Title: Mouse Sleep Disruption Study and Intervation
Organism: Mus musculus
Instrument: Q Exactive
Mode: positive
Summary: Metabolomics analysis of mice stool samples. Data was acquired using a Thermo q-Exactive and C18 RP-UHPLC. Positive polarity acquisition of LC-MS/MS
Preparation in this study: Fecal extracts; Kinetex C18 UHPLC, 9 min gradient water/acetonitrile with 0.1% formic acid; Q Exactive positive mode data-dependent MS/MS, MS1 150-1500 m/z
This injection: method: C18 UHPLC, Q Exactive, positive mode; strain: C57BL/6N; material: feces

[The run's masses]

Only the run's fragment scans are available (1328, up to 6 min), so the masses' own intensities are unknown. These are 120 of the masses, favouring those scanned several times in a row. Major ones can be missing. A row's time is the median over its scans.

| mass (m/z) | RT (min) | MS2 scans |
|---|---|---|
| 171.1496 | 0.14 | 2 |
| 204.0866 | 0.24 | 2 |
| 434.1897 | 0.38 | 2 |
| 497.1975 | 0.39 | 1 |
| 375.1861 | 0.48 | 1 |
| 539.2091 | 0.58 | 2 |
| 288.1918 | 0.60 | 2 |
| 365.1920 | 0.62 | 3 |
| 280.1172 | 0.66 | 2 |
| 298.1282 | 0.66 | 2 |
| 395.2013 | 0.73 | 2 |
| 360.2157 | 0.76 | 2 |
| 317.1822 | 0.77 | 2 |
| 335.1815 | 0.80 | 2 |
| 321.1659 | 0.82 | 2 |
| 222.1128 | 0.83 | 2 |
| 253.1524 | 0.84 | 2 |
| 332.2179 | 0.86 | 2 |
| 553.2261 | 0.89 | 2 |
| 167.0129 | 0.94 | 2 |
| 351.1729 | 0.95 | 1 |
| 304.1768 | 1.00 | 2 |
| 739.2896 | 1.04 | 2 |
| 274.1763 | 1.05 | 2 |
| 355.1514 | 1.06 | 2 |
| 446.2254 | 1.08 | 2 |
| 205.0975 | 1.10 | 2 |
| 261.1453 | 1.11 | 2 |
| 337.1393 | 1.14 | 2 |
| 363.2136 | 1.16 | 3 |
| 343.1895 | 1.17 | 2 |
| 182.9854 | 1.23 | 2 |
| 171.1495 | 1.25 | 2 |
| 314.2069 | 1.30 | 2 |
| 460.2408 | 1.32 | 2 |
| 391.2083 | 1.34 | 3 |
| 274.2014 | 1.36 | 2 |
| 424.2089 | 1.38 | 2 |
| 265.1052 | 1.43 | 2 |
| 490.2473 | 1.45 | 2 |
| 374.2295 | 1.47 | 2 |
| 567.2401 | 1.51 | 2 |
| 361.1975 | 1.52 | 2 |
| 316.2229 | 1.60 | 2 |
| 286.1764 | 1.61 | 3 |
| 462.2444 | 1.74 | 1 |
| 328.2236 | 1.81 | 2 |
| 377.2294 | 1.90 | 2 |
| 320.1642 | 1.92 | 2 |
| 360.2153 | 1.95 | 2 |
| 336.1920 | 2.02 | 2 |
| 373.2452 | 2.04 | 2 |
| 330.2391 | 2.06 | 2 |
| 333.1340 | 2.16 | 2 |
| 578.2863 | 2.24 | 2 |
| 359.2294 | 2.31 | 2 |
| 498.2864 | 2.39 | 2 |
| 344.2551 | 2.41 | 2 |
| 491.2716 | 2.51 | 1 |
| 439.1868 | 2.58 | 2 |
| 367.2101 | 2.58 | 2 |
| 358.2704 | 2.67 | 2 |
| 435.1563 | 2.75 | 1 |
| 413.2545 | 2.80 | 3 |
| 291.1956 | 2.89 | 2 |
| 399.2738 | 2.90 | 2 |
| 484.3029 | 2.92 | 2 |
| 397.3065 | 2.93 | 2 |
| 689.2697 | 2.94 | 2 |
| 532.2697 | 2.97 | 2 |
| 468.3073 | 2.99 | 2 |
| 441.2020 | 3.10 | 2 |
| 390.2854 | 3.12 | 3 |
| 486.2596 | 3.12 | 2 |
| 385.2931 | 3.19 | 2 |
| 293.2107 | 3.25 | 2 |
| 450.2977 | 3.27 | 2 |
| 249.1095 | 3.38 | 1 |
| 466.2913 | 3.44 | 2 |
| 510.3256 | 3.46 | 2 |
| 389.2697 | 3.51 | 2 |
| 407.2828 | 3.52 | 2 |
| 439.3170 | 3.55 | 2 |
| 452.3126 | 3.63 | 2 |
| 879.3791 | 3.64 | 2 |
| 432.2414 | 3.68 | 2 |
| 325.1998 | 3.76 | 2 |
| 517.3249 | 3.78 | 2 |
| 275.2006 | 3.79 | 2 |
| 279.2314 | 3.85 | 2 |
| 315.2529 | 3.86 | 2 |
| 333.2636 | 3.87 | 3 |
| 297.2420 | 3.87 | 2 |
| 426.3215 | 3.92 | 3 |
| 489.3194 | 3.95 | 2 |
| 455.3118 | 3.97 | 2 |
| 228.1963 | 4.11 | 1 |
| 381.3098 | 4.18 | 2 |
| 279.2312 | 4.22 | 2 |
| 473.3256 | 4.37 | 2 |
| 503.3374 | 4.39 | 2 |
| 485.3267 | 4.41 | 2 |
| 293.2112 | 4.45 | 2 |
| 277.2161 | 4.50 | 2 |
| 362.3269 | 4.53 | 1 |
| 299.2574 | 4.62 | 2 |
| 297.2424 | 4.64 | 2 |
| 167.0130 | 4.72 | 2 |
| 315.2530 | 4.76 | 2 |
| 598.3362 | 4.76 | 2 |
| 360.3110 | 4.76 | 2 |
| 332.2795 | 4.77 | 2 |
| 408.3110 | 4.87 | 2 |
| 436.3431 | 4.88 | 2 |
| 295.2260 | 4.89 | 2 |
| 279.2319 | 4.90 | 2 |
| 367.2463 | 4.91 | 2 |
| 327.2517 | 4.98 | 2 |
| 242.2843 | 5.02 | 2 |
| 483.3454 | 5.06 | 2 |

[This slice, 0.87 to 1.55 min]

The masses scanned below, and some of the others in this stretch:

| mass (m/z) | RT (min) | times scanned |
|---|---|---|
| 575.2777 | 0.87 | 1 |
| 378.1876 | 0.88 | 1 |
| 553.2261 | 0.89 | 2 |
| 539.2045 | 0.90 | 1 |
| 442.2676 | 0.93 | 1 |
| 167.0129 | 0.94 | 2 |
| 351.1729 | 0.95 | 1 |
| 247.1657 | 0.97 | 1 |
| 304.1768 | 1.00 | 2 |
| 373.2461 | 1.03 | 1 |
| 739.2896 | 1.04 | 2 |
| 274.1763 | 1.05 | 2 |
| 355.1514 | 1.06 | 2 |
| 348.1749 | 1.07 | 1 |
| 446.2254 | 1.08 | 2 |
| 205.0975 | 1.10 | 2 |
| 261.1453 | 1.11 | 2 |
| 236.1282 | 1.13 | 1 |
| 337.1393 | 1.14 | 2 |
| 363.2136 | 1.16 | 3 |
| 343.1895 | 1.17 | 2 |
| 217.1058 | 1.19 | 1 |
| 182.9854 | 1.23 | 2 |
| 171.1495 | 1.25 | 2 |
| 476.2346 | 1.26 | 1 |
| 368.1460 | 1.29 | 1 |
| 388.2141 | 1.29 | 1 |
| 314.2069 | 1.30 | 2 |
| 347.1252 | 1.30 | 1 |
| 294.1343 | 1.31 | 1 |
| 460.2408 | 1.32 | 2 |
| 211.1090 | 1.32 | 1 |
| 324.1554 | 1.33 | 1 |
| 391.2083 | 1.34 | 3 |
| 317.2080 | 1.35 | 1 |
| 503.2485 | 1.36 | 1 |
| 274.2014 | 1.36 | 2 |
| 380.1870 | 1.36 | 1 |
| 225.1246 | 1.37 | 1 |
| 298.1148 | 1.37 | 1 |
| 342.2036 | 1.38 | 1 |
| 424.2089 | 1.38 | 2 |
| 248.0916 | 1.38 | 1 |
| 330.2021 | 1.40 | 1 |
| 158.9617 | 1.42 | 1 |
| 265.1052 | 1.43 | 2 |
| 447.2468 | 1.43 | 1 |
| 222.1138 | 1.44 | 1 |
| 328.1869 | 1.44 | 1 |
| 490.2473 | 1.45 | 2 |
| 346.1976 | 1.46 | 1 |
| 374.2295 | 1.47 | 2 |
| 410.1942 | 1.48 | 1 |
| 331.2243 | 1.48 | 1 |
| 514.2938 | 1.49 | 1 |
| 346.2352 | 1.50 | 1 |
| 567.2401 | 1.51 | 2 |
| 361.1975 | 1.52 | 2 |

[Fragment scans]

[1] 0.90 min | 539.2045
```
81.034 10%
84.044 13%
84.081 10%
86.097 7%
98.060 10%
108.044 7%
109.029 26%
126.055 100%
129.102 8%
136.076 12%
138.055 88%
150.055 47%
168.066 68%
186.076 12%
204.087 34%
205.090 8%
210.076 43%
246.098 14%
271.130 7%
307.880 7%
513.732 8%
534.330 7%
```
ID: Fragments with one fitting formula: 136.076 C8H10NO+, 98.060 C5H8NO+, 86.097 C5H12N+, 84.081 C5H10N+, 84.044 C4H6NO+, 81.034 C5H5O+.

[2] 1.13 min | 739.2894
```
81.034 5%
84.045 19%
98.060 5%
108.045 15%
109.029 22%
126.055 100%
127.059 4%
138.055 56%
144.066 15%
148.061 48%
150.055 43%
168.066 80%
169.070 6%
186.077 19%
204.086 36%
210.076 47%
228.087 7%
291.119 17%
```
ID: C29H47N4O18+; most likely C29H46N4O18 as [M+H]+. No structure assigned. Confidence 0.97. Class: Carboxylic acids and derivatives.
Fragment ions: m/z 228.087 C10H14NO5+; m/z 210.076 C10H12NO4+; m/z 204.086 C8H14NO5+; m/z 186.077 C8H12NO4+; m/z 168.066 C8H10NO3+; m/z 150.055 C8H8NO2+; m/z 148.061 C5H10NO4+; m/z 144.066 C6H10NO3+; m/z 138.055 C7H8NO2+; m/z 126.055 C6H8NO2+; m/z 109.029 C6H5O2+; m/z 108.045 C6H6NO+; m/z 98.060 C5H8NO+; m/z 84.045 C4H6NO+; m/z 81.034 C5H5O+

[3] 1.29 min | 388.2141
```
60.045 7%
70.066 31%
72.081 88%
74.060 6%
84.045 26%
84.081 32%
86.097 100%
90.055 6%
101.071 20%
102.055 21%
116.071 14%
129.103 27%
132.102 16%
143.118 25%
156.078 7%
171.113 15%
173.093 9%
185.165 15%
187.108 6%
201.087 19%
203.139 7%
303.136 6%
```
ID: Fragments with one fitting formula: 129.103 C6H13N2O+, 116.071 C5H10NO2+, 102.055 C4H8NO2+, 101.071 C4H9N2O+, 90.055 C3H8NO2+, 86.097 C5H12N+, 84.081 C5H10N+, 84.045 C4H6NO+, 74.060 C3H8NO+, 72.081 C4H10N+, 70.066 C4H8N+, 60.045 C2H6NO+. Commonly read as 86.097 (leucine or isoleucine immonium), 84.081 (lysine or pipecolate immonium), 84.045 (glutamate or glutamine fragment), though other structures fit.

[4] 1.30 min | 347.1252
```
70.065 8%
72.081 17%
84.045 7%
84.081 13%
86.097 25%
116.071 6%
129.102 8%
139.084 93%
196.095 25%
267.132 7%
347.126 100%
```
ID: Fragments with one fitting formula: 116.071 C5H10NO2+, 86.097 C5H12N+, 84.081 C5H10N+, 84.045 C4H6NO+, 72.081 C4H10N+, 70.065 C4H8N+. Commonly read as 86.097 (leucine or isoleucine immonium), though other structures fit.

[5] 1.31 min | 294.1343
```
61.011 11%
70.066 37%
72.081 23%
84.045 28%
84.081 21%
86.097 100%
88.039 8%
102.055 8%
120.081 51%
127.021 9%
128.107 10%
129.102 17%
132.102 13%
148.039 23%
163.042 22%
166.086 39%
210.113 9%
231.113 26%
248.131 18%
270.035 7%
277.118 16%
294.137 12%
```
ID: Best ion formula, uncertain: C15H20NO5+. Confidence 0.89. Class: Carboxylic acids and derivatives. A better scan would help confirm this.
Fragment ions: m/z 294.137 precursor; m/z 210.113 C11H16NO3+ (loss of C4H4O2); m/z 166.086 C9H12NO2+ (loss of C6H8O3); m/z 148.039 C8H6NO2+ (loss of C7H14O3); m/z 132.102 C6H14NO2+ (loss of C9H6O3); m/z 128.107 C7H14NO+ (loss of C8H6O4); m/z 120.081 C8H10N+ (loss of C7H10O5); m/z 102.055 C4H8NO2+ (loss of C11H12O3); m/z 88.039 C3H6NO2+; m/z 86.097 C5H12N+; m/z 84.081 C5H10N+; m/z 84.045 C4H6NO+; m/z 72.081 C4H10N+; m/z 70.066 C4H8N+

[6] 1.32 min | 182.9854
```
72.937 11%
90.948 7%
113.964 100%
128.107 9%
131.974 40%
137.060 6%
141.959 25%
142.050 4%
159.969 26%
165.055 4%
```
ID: Reads as inorganic or metal-containing ion. Confidence 0.80.

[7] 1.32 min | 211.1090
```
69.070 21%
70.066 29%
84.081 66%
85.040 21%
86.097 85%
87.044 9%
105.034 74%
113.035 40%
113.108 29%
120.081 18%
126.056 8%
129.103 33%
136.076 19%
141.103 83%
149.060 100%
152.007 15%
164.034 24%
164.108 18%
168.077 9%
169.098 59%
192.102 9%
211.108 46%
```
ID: Best ion formula, uncertain: C10H15N2O3+. A better scan would help confirm this. Confidence 0.57.
Fragment ions: m/z 211.108 precursor; m/z 169.098 C8H13N2O2+ (loss of C2H2O); m/z 149.060 C9H9O2+ (loss of CH6N2O); m/z 141.103 C7H13N2O+ (loss of C3H2O2); m/z 136.076 C8H10NO+ (loss of C2H5NO2); m/z 129.103 C6H13N2O+ (loss of C4H2O2); m/z 126.056 C6H8NO2+ (loss of C4H7NO); m/z 120.081 C8H10N+ (loss of C2H5NO3); m/z 113.108 C6H13N2+ (loss of C4H2O3); m/z 113.035 C4H5N2O2+ (loss of C6H10O); m/z 105.034 C7H5O+ (loss of C3H10N2O2); m/z 87.044 C4H7O2+ (loss of C6H8N2O); m/z 86.097 C5H12N+ (loss of C5H3NO3); m/z 85.040 C3H5N2O+ (loss of C7H10O2); m/z 84.081 C5H10N+ (loss of C5H5NO3); m/z 70.066 C4H8N+ (loss of C6H7NO3); m/z 69.070 C5H9+ (loss of C5H6N2O3)

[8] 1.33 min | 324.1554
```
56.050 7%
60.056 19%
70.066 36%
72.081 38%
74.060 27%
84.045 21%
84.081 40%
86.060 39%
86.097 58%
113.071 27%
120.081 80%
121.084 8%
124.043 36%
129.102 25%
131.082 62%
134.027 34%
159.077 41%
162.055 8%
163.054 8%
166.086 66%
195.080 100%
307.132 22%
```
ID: Tentatively Gly-Thr-Phe, CC(O)C(NC(=O)CN)C(=O)NC(Cc1ccccc1)C(=O)O or a related isomer (C15H21N3O5, [M+H]+). Confidence 0.58.
Fragment ions: m/z 195.080 C14H11O+; m/z 166.086 C9H12NO2+ (loss of C6H10N2O3); m/z 163.054 C13H7+; m/z 162.055 C9H8NO2+ (loss of C6H14N2O3); m/z 159.077 C6H11N2O3+ (loss of C9H11NO2); m/z 131.082 C5H11N2O2+ (loss of C10H11NO3); m/z 129.102 C6H13N2O+ (loss of C9H9NO4); m/z 120.081 C8H10N+; m/z 113.071 C5H9N2O+; m/z 86.097 C5H12N+; m/z 86.060 C4H8NO+; m/z 84.081 C5H10N+; m/z 84.045 C4H6NO+; m/z 74.060 C3H8NO+; m/z 72.081 C4H10N+; m/z 70.066 C4H8N+; m/z 56.050 C3H6N+

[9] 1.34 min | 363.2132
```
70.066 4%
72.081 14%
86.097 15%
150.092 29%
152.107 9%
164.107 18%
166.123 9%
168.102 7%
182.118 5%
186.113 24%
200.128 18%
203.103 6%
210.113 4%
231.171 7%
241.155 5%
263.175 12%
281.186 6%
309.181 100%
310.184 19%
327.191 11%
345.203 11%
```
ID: C16H31N2O7+; most likely C16H30N2O7 as [M+H]+. No structure assigned. Confidence 0.74.
Fragment ions: m/z 345.203 C16H29N2O6+ (loss of H2O); m/z 327.191 C16H27N2O5+ (loss of 2 H2O); m/z 309.181 C16H25N2O4+ (loss of 3 H2O); m/z 281.186 C15H25N2O3+; m/z 263.175 C15H23N2O2+; m/z 241.155 C12H21N2O3+ (loss of C4H10O4); m/z 231.171 C11H23N2O3+ (loss of C5H8O4); m/z 203.103 C8H15N2O4+ (loss of C8H16O3); m/z 200.128 C10H18NO3+ (loss of C6H13NO4); m/z 186.113 C9H16NO3+ (loss of C7H15NO4); m/z 182.118 C10H16NO2+ (loss of C6H15NO5); m/z 168.102 C9H14NO2+ (loss of C7H17NO5); m/z 166.123 C10H16NO+ (loss of C6H15NO6); m/z 164.107 C10H14NO+; m/z 152.107 C9H14NO+; m/z 150.092 C9H12NO+; m/z 86.097 C5H12N+; m/z 72.081 C4H10N+; m/z 70.066 C4H8N+

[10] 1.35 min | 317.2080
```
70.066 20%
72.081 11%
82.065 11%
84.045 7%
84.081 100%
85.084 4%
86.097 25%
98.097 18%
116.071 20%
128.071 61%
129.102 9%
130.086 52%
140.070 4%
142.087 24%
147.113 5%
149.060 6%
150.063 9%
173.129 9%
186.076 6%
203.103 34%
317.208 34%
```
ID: C15H29N2O5+; most likely C15H28N2O5 as [M+H]+. No structure assigned. Confidence 0.85. Class: Carboxylic acids and derivatives.
Fragment ions: m/z 317.208 precursor; m/z 203.103 C8H15N2O4+ (loss of C7H14O); m/z 186.076 C8H12NO4+ (loss of C7H17NO); m/z 173.129 C8H17N2O2+ (loss of C7H12O3); m/z 149.060 C9H9O2+; m/z 147.113 C6H15N2O2+ (loss of C9H14O3); m/z 142.087 C7H12NO2+ (loss of C8H17NO3); m/z 140.070 C7H10NO2+ (loss of C8H19NO3); m/z 130.086 C6H12NO2+ (loss of C9H17NO3); m/z 129.102 C6H13N2O+ (loss of C9H16O4); m/z 128.071 C6H10NO2+ (loss of C9H19NO3); m/z 116.071 C5H10NO2+; m/z 98.097 C6H12N+; m/z 86.097 C5H12N+; m/z 84.081 C5H10N+; m/z 84.045 C4H6NO+; m/z 82.065 C5H8N+; m/z 72.081 C4H10N+; m/z 70.066 C4H8N+

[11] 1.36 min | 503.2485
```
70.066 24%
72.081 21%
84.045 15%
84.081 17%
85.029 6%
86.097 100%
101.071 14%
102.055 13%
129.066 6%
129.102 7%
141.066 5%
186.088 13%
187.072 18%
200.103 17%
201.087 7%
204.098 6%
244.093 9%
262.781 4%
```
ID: Best ion formula, uncertain: C20H35N6O9+. A better scan would help confirm this. Confidence 0.66.
Fragment ions: m/z 244.093 C9H14N3O5+; m/z 204.098 C7H14N3O4+; m/z 201.087 C8H13N2O4+; m/z 200.103 C8H14N3O3+; m/z 186.088 C7H12N3O3+; m/z 141.066 C6H9N2O2+; m/z 129.102 C6H13N2O+; m/z 129.066 C5H9N2O2+; m/z 102.055 C4H8NO2+; m/z 101.071 C4H9N2O+; m/z 86.097 C5H12N+; m/z 85.029 C4H5O2+; m/z 84.081 C5H10N+; m/z 84.045 C4H6NO+; m/z 72.081 C4H10N+; m/z 70.066 C4H8N+

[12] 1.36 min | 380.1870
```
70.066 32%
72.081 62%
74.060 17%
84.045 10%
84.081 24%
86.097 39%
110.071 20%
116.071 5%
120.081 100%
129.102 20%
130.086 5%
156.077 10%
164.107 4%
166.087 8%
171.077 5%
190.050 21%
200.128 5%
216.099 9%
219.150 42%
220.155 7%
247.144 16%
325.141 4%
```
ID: Fragments with one fitting formula: 156.077 C6H10N3O2+, 120.081 C8H10N+, 116.071 C5H10NO2+, 86.097 C5H12N+, 84.081 C5H10N+, 84.045 C4H6NO+, 74.060 C3H8NO+, 72.081 C4H10N+, 70.066 C4H8N+. Commonly read as 120.081 (phenylalanine immonium), 86.097 (leucine or isoleucine immonium), 84.081 (lysine or pipecolate immonium), though other structures fit.

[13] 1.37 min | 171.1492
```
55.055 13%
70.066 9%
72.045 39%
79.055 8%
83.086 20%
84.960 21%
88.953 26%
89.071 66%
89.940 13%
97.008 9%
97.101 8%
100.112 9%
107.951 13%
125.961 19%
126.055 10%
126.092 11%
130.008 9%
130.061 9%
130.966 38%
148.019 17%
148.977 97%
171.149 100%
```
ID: C9H19N2O+; most likely C9H18N2O as [M+H]+. No structure assigned.

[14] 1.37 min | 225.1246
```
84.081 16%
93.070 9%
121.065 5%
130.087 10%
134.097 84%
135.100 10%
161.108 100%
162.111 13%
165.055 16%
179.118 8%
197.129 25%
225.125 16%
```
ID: C11H17N2O3+; most likely C11H16N2O3 as [M+H]+. No structure assigned. Confidence 0.81. Class: Carboxylic acids and derivatives.
Fragment ions: m/z 225.125 precursor; m/z 197.129 C10H17N2O2+ (loss of CO); m/z 179.118 C10H15N2O+ (loss of CH2O2); m/z 165.055 C9H9O3+ (loss of C2H8N2); m/z 161.108 C10H13N2+ (loss of CH2O2 + H2O); m/z 134.097 C9H12N+ (loss of C2H5NO3); m/z 130.087 C6H12NO2+ (loss of C5H5NO); m/z 121.065 C8H9O+ (loss of C3H8N2O2); m/z 93.070 C7H9+ (loss of C4H8N2O3); m/z 84.081 C5H10N+ (loss of C6H7NO3)
Chance of each structure for C11H16N2O3 [M+H]+: 2-amino-6-(2-formylpyrrol-1-yl)hexanoic acid, NC(CCCCn1cccc1C=O)C(=O)O 0.20; O=CNC(CCCCn1cccc1)C(=O)O (in silico) 0.05; not listed 0.75

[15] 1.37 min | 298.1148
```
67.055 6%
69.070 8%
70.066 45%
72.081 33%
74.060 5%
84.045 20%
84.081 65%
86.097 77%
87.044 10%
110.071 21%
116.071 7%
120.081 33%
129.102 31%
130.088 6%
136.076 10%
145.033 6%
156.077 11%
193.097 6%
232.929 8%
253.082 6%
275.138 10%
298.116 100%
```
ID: Best ion formula, uncertain: C14H17N3NaO3+. Another ion of the same compound would help confirm this. Confidence 0.58.
Fragment ions: m/z 298.116 precursor; m/z 193.097 C10H13N2O2+ (loss of C4H4NNaO); m/z 156.077 C6H10N3O2+ (loss of C8H7NaO); m/z 136.076 C8H10NO+ (loss of C6H7N2NaO2); m/z 129.102 C6H13N2O+ (loss of C8H4NNaO2); m/z 120.081 C8H10N+ (loss of C6H7N2NaO3); m/z 116.071 C5H10NO2+ (loss of C9H7N2NaO); m/z 110.071 C5H8N3+ (loss of C9H9NaO3); m/z 87.044 C4H7O2+; m/z 86.097 C5H12N+; m/z 84.081 C5H10N+; m/z 84.045 C4H6NO+; m/z 74.060 C3H8NO+; m/z 72.081 C4H10N+; m/z 70.066 C4H8N+; m/z 69.070 C5H9+; m/z 67.055 C5H7+

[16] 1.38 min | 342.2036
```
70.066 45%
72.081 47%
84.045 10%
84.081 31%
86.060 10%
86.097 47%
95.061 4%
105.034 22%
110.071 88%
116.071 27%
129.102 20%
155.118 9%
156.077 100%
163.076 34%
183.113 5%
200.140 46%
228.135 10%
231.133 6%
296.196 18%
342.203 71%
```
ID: Best ion formula, uncertain: C16H28N3O5+. Confidence 0.76.
Fragment ions: m/z 342.203 precursor; m/z 296.196 C15H26N3O3+ (loss of CH2O2); m/z 231.133 C10H19N2O4+ (loss of C6H9NO); m/z 228.135 C10H18N3O3+ (loss of C6H10O2); m/z 200.140 C9H18N3O2+ (loss of C7H10O3); m/z 183.113 C9H15N2O2+ (loss of C7H13NO3); m/z 163.076 C10H11O2+ (loss of C6H17N3O3); m/z 156.077 C6H10N3O2+ (loss of C10H18O3); m/z 155.118 C8H15N2O+ (loss of C8H13NO4); m/z 129.102 C6H13N2O+; m/z 116.071 C5H10NO2+; m/z 110.071 C5H8N3+; m/z 105.034 C7H5O+; m/z 95.061 C5H7N2+; m/z 86.097 C5H12N+; m/z 86.060 C4H8NO+; m/z 84.081 C5H10N+; m/z 84.045 C4H6NO+; m/z 72.081 C4H10N+; m/z 70.066 C4H8N+

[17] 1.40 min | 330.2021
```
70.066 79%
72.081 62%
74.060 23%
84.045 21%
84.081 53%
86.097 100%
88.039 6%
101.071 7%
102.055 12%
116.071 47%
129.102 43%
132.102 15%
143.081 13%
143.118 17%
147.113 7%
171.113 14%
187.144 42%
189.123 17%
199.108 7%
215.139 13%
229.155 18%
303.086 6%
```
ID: C15H28N3O5+; most likely C15H27N3O5 as [M+H]+. No structure assigned. Confidence 0.97. Class: Carboxylic acids and derivatives.
Fragment ions: m/z 229.155 C11H21N2O3+ (loss of C4H7NO2); m/z 215.139 C10H19N2O3+ (loss of C5H9NO2); m/z 199.108 C9H15N2O3+ (loss of C6H13NO2); m/z 189.123 C8H17N2O3+ (loss of C7H11NO2); m/z 187.144 C9H19N2O2+ (loss of C6H9NO3); m/z 171.113 C8H15N2O2+ (loss of C7H13NO3); m/z 147.113 C6H15N2O2+ (loss of C9H13NO3); m/z 143.118 C7H15N2O+ (loss of C8H13NO4); m/z 143.081 C6H11N2O2+ (loss of C9H17NO3); m/z 132.102 C6H14NO2+ (loss of C9H14N2O3); m/z 129.102 C6H13N2O+; m/z 116.071 C5H10NO2+; m/z 102.055 C4H8NO2+; m/z 101.071 C4H9N2O+; m/z 88.039 C3H6NO2+; m/z 86.097 C5H12N+; m/z 84.081 C5H10N+; m/z 84.045 C4H6NO+; m/z 74.060 C3H8NO+; m/z 72.081 C4H10N+; m/z 70.066 C4H8N+
Chance of each structure for C15H27N3O5 [M+H]+: Thr-Ile-Pro, CCC(C)C(NC(=O)C(N)C(C)O)C(=O)N1CCCC1C(=O)O 0.10; Thr-Leu-Pro, CC(C)CC(NC(=O)C(N)C(C)O)C(=O)N1CCCC1C(=O)O 0.07; not listed 0.83

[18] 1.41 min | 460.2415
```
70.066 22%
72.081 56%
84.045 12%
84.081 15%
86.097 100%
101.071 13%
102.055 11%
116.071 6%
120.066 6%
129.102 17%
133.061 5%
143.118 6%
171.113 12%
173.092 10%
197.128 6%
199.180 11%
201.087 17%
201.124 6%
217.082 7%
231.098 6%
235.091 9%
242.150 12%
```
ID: C19H34N5O8+; most likely C19H33N5O8 as [M+H]+. No structure assigned. Confidence 0.84.
Fragment ions: m/z 242.150 C11H20N3O3+; m/z 231.098 C9H15N2O5+; m/z 217.082 C8H13N2O5+; m/z 201.124 C9H17N2O3+; m/z 201.087 C8H13N2O4+; m/z 199.180 C11H23N2O+; m/z 197.128 C10H17N2O2+; m/z 173.092 C7H13N2O3+; m/z 171.113 C8H15N2O2+; m/z 143.118 C7H15N2O+; m/z 133.061 C4H9N2O3+; m/z 129.102 C6H13N2O+; m/z 120.066 C4H10NO3+; m/z 116.071 C5H10NO2+; m/z 102.055 C4H8NO2+; m/z 101.071 C4H9N2O+; m/z 86.097 C5H12N+; m/z 84.081 C5H10N+; m/z 84.045 C4H6NO+; m/z 72.081 C4H10N+; m/z 70.066 C4H8N+

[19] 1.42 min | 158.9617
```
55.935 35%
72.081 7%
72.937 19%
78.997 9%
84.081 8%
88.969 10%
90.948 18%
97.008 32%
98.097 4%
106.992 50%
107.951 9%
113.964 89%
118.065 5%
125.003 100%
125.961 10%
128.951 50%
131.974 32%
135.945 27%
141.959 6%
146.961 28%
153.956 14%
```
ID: Reads as salt cluster ion. Confidence 0.80.

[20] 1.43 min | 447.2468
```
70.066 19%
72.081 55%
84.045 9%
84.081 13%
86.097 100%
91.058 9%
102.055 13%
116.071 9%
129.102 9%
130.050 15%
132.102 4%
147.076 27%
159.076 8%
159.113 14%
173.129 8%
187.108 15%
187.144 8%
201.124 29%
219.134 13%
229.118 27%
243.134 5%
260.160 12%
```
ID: C19H35N4O8+; most likely C19H34N4O8 as [M+H]+. No structure assigned. A better scan would help confirm this. Confidence 0.79.
Fragment ions: m/z 260.160 C11H22N3O4+ (loss of C8H13NO4); m/z 243.134 C11H19N2O4+; m/z 229.118 C10H17N2O4+; m/z 219.134 C9H19N2O4+; m/z 201.124 C9H17N2O3+; m/z 187.144 C9H19N2O2+; m/z 187.108 C8H15N2O3+; m/z 173.129 C8H17N2O2+; m/z 159.113 C7H15N2O2+; m/z 159.076 C6H11N2O3+; m/z 147.076 C5H11N2O3+; m/z 132.102 C6H14NO2+; m/z 130.050 C5H8NO3+; m/z 129.102 C6H13N2O+; m/z 116.071 C5H10NO2+; m/z 102.055 C4H8NO2+; m/z 86.097 C5H12N+; m/z 84.081 C5H10N+; m/z 84.045 C4H6NO+; m/z 72.081 C4H10N+; m/z 70.066 C4H8N+
Chance of each structure for C19H34N4O8 [M+H]+: CCC(C)C(N)C(=O)NC(C(=O)NC(C(=O)NC(CC(=O)O)C(=O)O)C(C)C)C(C)O (in silico) 0.10; not listed 0.90

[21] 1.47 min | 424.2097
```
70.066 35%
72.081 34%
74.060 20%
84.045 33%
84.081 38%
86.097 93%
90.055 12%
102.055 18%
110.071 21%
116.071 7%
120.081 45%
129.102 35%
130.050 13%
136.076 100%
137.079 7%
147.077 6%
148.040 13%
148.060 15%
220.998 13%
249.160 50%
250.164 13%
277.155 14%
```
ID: Tentatively Tyr-Leu-Glu, CC(C)CC(NC(=O)C(N)Cc1ccc(O)cc1)C(=O)NC(CCC(=O)O)C(=O)O or a related isomer (C20H29N3O7, [M+H]+). Confidence 0.52. Class: Polypeptides.
Fragment ions: m/z 277.155 C15H21N2O3+ (loss of C5H9NO4); m/z 249.160 C14H21N2O2+ (loss of C6H9NO5); m/z 148.060 C5H10NO4+; m/z 148.040 C8H6NO2+; m/z 147.077 C5H11N2O3+; m/z 136.076 C8H10NO+; m/z 130.050 C5H8NO3+; m/z 129.102 C6H13N2O+; m/z 120.081 C8H10N+; m/z 116.071 C5H10NO2+; m/z 110.071 C5H8N3+; m/z 102.055 C4H8NO2+; m/z 90.055 C3H8NO2+; m/z 86.097 C5H12N+; m/z 84.081 C5H10N+; m/z 84.045 C4H6NO+; m/z 74.060 C3H8NO+; m/z 72.081 C4H10N+; m/z 70.066 C4H8N+
Chance of each structure for C20H29N3O7 [M+H]+: Tyr-Leu-Glu, CC(C)CC(NC(=O)C(N)Cc1ccc(O)cc1)C(=O)NC(CCC(=O)O)C(=O)O 0.10; Leu-Tyr-Glu, CC(C)CC(N)C(=O)NC(Cc1ccc(O)cc1)C(=O)NC(CCC(=O)O)C(=O)O 0.04; Tyr-Ile-Glu, CCC(C)C(NC(=O)C(N)Cc1ccc(O)cc1)C(=O)NC(CCC(=O)O)C(=O)O 0.04; not listed 0.82

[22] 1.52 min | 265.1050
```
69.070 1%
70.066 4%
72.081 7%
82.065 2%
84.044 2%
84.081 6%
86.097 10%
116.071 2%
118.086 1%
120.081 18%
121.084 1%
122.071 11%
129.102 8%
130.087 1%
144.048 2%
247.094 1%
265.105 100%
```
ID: Fragments with one fitting formula: 120.081 C8H10N+, 118.086 C5H12NO2+, 116.071 C5H10NO2+, 86.097 C5H12N+, 84.081 C5H10N+, 84.044 C4H6NO+, 82.065 C5H8N+, 72.081 C4H10N+, 70.066 C4H8N+, 69.070 C5H9+. Commonly read as 120.081 (phenylalanine immonium), 86.097 (leucine or isoleucine immonium), 84.081 (lysine or pipecolate immonium), though other structures fit.

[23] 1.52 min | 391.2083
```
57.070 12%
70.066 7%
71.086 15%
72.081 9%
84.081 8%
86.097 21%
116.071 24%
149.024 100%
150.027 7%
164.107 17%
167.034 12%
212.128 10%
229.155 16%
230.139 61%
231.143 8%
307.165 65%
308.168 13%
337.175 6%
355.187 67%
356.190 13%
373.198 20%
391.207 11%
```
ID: C17H31N2O8+; most likely C17H30N2O8 as [M+H]+. No structure assigned. Confidence 0.91. Class: Carboxylic acids and derivatives. A better scan would help confirm this.
Fragment ions: m/z 391.207 precursor; m/z 373.198 C17H29N2O7+ (loss of H2O); m/z 355.187 C17H27N2O6+ (loss of 2 H2O); m/z 337.175 C17H25N2O5+ (loss of 3 H2O); m/z 307.165 C16H23N2O4+; m/z 230.139 C11H20NO4+ (loss of C6H11NO4); m/z 229.155 C11H21N2O3+ (loss of C6H10O5); m/z 212.128 C11H18NO3+ (loss of C6H13NO5); m/z 167.034 C8H7O4+; m/z 164.107 C10H14NO+; m/z 149.024 C8H5O3+; m/z 116.071 C5H10NO2+; m/z 86.097 C5H12N+; m/z 84.081 C5H10N+; m/z 72.081 C4H10N+; m/z 71.086 C5H11+; m/z 70.066 C4H8N+; m/z 57.070 C4H9+
Chance of each structure for C17H30N2O8 [M+H]+: CC(C)CC(NCC(=O)C(O)C(O)C(O)CO)C(=O)N1CCCC1C(=O)O (in silico) 0.13; not listed 0.87

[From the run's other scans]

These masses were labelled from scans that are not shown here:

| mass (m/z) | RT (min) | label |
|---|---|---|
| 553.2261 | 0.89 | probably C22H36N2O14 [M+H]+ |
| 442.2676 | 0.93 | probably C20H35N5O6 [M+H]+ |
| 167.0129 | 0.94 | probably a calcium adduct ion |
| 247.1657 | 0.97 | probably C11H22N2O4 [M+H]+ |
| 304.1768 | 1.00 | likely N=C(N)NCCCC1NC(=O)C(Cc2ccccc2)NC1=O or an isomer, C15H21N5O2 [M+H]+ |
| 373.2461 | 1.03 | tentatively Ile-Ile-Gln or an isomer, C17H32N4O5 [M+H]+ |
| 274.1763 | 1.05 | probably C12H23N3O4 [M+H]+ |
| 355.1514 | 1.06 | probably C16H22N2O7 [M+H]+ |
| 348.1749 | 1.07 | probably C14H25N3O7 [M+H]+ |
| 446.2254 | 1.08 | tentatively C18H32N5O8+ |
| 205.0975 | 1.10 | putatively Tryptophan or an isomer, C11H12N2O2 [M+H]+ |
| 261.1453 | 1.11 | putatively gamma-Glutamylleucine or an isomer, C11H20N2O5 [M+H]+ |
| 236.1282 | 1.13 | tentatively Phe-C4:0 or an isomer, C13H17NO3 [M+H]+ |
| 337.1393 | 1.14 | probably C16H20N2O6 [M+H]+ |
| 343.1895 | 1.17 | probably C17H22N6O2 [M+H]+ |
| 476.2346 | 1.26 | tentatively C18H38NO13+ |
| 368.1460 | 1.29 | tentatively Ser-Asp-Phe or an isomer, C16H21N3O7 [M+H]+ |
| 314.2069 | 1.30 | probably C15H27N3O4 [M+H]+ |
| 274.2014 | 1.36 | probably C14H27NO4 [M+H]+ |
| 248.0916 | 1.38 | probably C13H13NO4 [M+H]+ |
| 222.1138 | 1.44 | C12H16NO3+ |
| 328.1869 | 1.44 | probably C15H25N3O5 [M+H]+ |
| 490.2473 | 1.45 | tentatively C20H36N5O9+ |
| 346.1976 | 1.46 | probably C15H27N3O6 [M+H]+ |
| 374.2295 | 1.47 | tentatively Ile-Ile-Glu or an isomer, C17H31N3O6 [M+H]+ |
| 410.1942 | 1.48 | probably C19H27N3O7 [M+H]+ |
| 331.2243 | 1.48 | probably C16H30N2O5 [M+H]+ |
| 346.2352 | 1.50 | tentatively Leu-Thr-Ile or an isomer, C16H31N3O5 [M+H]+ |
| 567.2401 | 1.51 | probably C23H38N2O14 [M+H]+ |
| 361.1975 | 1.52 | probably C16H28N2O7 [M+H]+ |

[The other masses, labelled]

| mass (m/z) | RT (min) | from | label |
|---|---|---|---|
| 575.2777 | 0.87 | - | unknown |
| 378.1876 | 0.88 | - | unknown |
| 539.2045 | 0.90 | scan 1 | unknown |
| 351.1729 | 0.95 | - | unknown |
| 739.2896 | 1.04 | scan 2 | probably C29H46N4O18 [M+H]+ |
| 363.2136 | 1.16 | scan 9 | probably C16H30N2O7 [M+H]+ |
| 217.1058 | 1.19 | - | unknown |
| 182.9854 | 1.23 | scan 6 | probably an inorganic or metal-containing ion |
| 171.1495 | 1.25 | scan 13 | probably C9H18N2O [M+H]+ |
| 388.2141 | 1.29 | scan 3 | unknown |
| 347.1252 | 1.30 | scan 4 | unknown |
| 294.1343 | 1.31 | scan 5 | tentatively C15H20NO5+ |
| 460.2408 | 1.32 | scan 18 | probably C19H33N5O8 [M+H]+ |
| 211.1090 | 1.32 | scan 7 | tentatively C10H15N2O3+ |
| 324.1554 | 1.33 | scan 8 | tentatively Gly-Thr-Phe or an isomer, C15H21N3O5 [M+H]+ |
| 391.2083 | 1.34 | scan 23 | probably C17H30N2O8 [M+H]+ |
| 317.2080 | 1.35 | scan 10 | probably C15H28N2O5 [M+H]+ |
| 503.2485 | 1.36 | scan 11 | tentatively C20H35N6O9+ |
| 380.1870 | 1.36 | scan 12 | unknown |
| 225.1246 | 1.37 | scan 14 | probably C11H16N2O3 [M+H]+ |
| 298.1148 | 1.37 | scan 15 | tentatively C14H17N3NaO3+ |
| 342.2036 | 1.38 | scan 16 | tentatively C16H28N3O5+ |
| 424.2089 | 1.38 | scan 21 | tentatively Tyr-Leu-Glu or an isomer, C20H29N3O7 [M+H]+ |
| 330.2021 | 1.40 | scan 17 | probably C15H27N3O5 [M+H]+ |
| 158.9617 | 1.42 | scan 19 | probably a salt cluster ion |
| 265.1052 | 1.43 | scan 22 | unknown |
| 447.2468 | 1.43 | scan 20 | probably C19H34N4O8 [M+H]+ |
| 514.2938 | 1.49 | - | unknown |